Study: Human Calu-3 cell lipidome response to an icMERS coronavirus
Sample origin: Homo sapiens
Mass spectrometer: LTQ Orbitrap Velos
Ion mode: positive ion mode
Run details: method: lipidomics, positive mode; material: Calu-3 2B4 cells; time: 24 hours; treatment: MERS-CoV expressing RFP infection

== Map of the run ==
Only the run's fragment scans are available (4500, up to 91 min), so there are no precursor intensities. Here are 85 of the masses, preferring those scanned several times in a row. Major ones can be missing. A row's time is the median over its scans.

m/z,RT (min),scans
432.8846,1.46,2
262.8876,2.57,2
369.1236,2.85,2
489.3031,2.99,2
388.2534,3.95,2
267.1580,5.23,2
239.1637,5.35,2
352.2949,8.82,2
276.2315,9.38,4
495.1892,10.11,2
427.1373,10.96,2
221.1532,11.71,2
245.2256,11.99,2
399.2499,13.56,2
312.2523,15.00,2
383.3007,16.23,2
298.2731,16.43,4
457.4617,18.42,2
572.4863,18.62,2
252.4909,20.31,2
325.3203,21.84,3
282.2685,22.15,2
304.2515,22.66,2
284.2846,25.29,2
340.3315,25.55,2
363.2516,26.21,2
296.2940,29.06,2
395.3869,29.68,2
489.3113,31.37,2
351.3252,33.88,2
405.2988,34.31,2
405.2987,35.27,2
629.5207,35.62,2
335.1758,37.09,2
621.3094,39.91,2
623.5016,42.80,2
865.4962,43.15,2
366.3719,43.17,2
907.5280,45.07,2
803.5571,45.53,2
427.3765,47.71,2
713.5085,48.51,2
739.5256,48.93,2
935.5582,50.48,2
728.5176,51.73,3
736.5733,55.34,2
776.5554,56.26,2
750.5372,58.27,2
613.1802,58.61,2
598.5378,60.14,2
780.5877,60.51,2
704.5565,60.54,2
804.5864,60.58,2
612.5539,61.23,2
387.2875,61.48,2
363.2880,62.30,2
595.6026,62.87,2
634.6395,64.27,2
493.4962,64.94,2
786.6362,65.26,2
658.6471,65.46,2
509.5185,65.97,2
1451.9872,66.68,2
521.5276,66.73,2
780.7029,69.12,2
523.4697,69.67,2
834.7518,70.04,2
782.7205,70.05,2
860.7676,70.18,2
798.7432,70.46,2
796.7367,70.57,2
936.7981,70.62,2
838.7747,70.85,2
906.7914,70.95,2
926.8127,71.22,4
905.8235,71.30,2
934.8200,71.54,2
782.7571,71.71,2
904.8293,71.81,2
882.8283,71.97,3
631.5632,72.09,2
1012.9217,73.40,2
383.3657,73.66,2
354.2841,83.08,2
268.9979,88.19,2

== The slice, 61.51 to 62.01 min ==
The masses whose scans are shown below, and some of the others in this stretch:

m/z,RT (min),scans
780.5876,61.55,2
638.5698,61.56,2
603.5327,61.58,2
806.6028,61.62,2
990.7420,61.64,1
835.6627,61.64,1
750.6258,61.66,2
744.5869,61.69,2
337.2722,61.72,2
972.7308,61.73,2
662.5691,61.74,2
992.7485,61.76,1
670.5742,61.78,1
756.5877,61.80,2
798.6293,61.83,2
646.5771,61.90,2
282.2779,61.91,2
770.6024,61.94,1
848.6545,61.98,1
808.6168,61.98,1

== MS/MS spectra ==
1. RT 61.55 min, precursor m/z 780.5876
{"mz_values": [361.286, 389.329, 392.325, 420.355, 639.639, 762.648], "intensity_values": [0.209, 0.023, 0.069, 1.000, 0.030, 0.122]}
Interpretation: Ion formula C45H83NO7P+; adduct and structure open. A better scan would help confirm this.

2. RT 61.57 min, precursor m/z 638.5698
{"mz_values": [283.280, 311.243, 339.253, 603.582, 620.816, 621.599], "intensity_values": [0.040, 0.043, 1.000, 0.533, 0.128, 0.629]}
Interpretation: Ion C39H76NO5+, likely [M+NH4]+ of C39H72O5; structure open. Some main peaks are unassigned, so the spectrum may be mixed.

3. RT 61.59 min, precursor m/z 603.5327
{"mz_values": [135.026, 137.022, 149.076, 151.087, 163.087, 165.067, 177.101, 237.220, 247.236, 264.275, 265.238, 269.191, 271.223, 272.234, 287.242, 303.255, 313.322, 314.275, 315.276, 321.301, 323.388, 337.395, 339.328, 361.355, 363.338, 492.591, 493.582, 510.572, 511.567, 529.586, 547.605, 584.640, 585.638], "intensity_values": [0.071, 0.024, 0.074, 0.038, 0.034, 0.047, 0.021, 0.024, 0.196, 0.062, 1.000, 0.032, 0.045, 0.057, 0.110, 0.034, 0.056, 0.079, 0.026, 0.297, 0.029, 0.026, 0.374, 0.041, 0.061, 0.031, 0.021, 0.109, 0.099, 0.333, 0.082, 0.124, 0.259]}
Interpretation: Best ion formula, uncertain: C39H71O4+.

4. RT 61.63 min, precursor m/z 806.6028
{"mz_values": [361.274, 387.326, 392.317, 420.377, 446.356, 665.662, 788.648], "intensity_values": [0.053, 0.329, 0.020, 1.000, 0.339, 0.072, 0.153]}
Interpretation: Best ion formula, uncertain: C47H85NO7P+.

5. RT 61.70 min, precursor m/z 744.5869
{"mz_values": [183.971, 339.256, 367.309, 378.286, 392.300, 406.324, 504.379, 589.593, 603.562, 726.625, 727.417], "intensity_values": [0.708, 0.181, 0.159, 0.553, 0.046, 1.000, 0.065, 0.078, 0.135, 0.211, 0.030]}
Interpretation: Best ion formula, uncertain: C42H83NO7P+. A better scan would help confirm this.

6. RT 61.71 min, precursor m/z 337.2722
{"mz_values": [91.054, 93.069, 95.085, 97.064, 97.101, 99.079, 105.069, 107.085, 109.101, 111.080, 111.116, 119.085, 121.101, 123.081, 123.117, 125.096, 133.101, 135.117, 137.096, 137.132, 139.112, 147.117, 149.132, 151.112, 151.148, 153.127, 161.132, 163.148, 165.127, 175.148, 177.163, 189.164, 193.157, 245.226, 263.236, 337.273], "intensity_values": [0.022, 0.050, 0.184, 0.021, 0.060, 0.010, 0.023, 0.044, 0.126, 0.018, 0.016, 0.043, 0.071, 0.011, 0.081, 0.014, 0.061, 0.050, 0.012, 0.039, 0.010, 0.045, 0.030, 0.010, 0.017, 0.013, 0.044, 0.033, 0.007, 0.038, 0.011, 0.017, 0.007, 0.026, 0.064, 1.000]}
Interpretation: Likely the lipid MG 18:2 (C21H38O4, [M+H-H2O]+). Estimated probability 0.72.
Peaks:
91.054: C7H7+
93.069: C7H9+
95.085: C7H11+
97.064: C6H9O+
97.101: C7H13+
99.079: C6H11O+
105.069: C8H9+
107.085: C8H11+
109.101: C8H13+
111.080: C7H11O+
111.116: C8H15+
119.085: C9H11+
121.101: C9H13+
123.081: C8H11O+
123.117: C9H15+
125.096: C8H13O+
133.101: C10H13+
135.117: C10H15+
137.096: C9H13O+
137.132: C10H17+
139.112: C9H15O+
147.117: C11H15+
149.132: C11H17+
151.112: C10H15O+
151.148: C11H19+
153.127: C10H17O+
161.132: C12H17+
163.148: C12H19+
175.148: C13H19+
177.163: C13H21+
189.164: C14H21+
245.226: C18H29+
263.236: C18H31O+
337.273: C21H37O3+ (precursor)

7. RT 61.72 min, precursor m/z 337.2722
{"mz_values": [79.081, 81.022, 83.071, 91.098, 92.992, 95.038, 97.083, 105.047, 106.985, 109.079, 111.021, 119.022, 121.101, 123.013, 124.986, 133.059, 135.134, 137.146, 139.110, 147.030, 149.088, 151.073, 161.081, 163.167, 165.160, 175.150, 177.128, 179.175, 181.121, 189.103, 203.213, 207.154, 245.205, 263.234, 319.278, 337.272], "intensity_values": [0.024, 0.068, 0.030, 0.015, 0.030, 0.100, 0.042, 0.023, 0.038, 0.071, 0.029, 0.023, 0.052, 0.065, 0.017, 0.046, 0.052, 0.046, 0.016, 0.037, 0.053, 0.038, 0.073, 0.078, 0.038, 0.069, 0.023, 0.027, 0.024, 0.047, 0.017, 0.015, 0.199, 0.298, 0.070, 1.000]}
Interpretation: Best ion formula, uncertain: C21H37O3+.

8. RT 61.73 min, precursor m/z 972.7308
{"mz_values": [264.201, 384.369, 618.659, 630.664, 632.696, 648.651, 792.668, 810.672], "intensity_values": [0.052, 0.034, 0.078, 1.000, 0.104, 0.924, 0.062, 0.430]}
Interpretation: Ion formula C54H102NO13+; adduct and structure open. Estimated probability 0.98. Likely class: Sphingolipids. A better scan would help confirm this.
Peaks:
792.668: C48H90NO7+
810.672: C52H90O6+•

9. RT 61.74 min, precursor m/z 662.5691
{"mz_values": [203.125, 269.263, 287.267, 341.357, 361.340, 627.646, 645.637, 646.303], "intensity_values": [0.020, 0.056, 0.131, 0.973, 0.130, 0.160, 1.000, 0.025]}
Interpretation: Best ion formula, uncertain: C41H76NO5+. A better scan would help confirm this. Some main peaks are unassigned, so the spectrum may be mixed.

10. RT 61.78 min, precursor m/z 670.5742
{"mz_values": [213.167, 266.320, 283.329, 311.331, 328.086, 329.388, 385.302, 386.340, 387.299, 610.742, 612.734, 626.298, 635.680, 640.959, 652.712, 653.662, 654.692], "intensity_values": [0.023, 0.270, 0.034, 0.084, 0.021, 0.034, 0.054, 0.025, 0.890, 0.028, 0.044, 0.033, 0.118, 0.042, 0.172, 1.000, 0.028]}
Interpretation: Ion formula C43H76NO4+; adduct and structure open. This ion alone may not settle the call. Some main peaks are unassigned, so the spectrum may be mixed.

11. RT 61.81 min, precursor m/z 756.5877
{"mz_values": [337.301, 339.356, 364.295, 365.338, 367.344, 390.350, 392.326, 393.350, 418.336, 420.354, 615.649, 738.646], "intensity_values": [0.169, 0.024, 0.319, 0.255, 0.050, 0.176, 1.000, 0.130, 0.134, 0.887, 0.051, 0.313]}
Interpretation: Best ion formula, uncertain: C43H83NO7P+. Estimated probability 0.75. Likely class: Glycerophospholipids. A better scan would help confirm this.
Peaks:
364.295: C19H43NO3P+
392.326: C25H44O3+•
393.350: C29H45+

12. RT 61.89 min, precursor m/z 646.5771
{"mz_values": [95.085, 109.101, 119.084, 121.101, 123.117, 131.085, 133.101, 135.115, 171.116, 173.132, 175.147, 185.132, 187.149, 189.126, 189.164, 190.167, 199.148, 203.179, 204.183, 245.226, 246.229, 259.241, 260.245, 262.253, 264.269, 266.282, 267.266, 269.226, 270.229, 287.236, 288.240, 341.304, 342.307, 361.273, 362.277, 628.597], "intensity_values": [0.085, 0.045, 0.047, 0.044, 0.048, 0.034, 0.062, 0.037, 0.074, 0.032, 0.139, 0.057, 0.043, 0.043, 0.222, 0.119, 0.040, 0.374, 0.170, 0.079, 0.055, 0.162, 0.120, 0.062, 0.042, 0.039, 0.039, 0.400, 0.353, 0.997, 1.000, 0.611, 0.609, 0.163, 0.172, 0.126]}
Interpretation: Best ion formula, uncertain: C41H76NO4+. Estimated probability 0.71.
Peaks:
95.085: C7H11+
109.101: C8H13+
119.084: C9H11+
121.101: C9H13+
123.117: C9H15+
133.101: C10H13+
171.116: C13H15+
175.147: C13H19+
185.132: C14H17+
189.126: C13H17O+
189.164: C14H21+
203.179: C15H23+
245.226: C18H29+
259.241: C19H31+
262.253: C18H32N+
264.269: C18H34N+
269.226: C20H29+
287.236: C20H31O+
341.304: C21H41O3+
361.273: C23H37O3+

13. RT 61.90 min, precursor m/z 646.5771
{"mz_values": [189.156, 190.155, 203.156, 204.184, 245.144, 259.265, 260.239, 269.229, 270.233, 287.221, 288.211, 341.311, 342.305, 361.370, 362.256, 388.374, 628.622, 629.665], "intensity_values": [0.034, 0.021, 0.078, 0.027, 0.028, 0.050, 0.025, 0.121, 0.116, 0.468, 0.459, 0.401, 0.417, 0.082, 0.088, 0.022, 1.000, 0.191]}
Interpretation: Best ion formula, uncertain: C41H76NO4+. A better scan would help confirm this.

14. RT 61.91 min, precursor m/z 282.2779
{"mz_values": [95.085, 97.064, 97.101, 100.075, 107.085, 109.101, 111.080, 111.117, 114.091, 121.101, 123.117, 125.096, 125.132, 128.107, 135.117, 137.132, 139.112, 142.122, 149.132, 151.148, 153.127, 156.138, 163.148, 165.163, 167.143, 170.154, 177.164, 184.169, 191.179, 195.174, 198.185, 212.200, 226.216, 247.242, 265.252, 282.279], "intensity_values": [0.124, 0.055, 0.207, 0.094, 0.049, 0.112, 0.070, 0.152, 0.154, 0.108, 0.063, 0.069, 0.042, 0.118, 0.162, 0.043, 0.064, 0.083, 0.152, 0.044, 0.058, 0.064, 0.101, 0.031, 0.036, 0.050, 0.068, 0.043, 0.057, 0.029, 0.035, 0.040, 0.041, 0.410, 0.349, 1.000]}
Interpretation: A weak lead: FA 18:1 amide, C18H35NO, [M+H]+. Estimated probability 0.61.
Peaks:
95.085: C7H11+
97.064: C6H9O+
97.101: C7H13+
100.075: C5H10NO+
107.085: C8H11+
109.101: C8H13+
111.080: C7H11O+
111.117: C8H15+
114.091: C6H12NO+
121.101: C9H13+
123.117: C9H15+
125.096: C8H13O+
125.132: C9H17+
128.107: C7H14NO+
135.117: C10H15+
137.132: C10H17+
139.112: C9H15O+
142.122: C8H16NO+
149.132: C11H17+
151.148: C11H19+
153.127: C10H17O+
156.138: C9H18NO+
165.163: C12H21+
167.143: C11H19O+
170.154: C10H20NO+
184.169: C11H22NO+
195.174: C13H23O+
198.185: C12H24NO+
212.200: C13H26NO+
226.216: C14H28NO+
247.242: C18H31+
265.252: C18H33O+
282.279: C18H36NO+ (precursor)

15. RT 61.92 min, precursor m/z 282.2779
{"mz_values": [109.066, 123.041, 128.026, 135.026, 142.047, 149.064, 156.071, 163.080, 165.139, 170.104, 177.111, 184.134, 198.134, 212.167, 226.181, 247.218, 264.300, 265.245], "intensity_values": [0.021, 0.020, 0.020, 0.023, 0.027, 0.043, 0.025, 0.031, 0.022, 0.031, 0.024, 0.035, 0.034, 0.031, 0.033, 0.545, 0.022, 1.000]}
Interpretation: Best ion formula, uncertain: C18H36NO+. Some main peaks are unassigned, so the spectrum may be mixed.

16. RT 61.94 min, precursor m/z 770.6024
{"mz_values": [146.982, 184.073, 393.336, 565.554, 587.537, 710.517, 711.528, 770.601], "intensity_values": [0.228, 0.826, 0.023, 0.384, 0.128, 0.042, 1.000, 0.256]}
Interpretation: Best ion formula, uncertain: C42H86NNaO7P+. Estimated probability 0.81. Likely class: Glycerophospholipids.
Peaks:
146.982: C2H5NaO4P+
565.554: C37H73O3+
711.528: C39H77NaO7P+
770.601: C42H86NNaO7P+ (precursor)

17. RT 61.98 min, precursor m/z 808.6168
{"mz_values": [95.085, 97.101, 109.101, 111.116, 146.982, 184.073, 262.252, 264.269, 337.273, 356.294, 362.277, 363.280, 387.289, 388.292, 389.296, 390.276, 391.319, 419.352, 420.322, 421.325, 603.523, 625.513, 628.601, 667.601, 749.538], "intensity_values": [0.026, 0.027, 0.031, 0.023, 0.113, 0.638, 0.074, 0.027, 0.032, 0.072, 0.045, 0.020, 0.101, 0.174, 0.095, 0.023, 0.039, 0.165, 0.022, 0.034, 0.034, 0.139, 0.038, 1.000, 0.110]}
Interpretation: Best ion formula, uncertain: C47H87NO7P+. Estimated probability 0.84. Likely class: Glycerophospholipids.
Peaks:
184.073: C5H15NO4P+
262.252: C18H32N+
356.294: C24H38NO+
387.289: C25H39O3+
419.352: C27H47O3+
625.513: C34H74O7P+
667.601: C45H79O3+

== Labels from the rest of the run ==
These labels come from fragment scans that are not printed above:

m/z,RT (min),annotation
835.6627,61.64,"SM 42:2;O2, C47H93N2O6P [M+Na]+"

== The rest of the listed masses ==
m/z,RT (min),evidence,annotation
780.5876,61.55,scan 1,probably C45H83NO7P+
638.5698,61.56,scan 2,probably C39H72O5 [M+NH4]+ (the spectrum may be mixed)
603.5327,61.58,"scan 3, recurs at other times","tentatively C39H71O4+ (perhaps background, or a peak's tail)"
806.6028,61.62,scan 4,tentatively C47H85NO7P+
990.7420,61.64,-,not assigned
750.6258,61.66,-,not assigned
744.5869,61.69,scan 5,tentatively C42H83NO7P+
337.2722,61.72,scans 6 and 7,"likely MG 18:2, C21H38O4 [M+H-H2O]+"
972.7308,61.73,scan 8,probably C54H102NO13+
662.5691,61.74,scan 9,tentatively C41H76NO5+ (the spectrum may be mixed)
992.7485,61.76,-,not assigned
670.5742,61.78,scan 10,probably C43H76NO4+ (the spectrum may be mixed)
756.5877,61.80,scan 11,tentatively C43H83NO7P+
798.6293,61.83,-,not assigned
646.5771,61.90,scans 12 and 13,tentatively C41H76NO4+
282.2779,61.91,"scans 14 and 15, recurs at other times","tentatively FA 18:1 amide, C18H35NO [M+H]+, usually a lab contaminant (perhaps background, or a peak's tail)"
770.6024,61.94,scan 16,tentatively C42H86NNaO7P+
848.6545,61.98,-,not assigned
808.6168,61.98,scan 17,tentatively C47H87NO7P+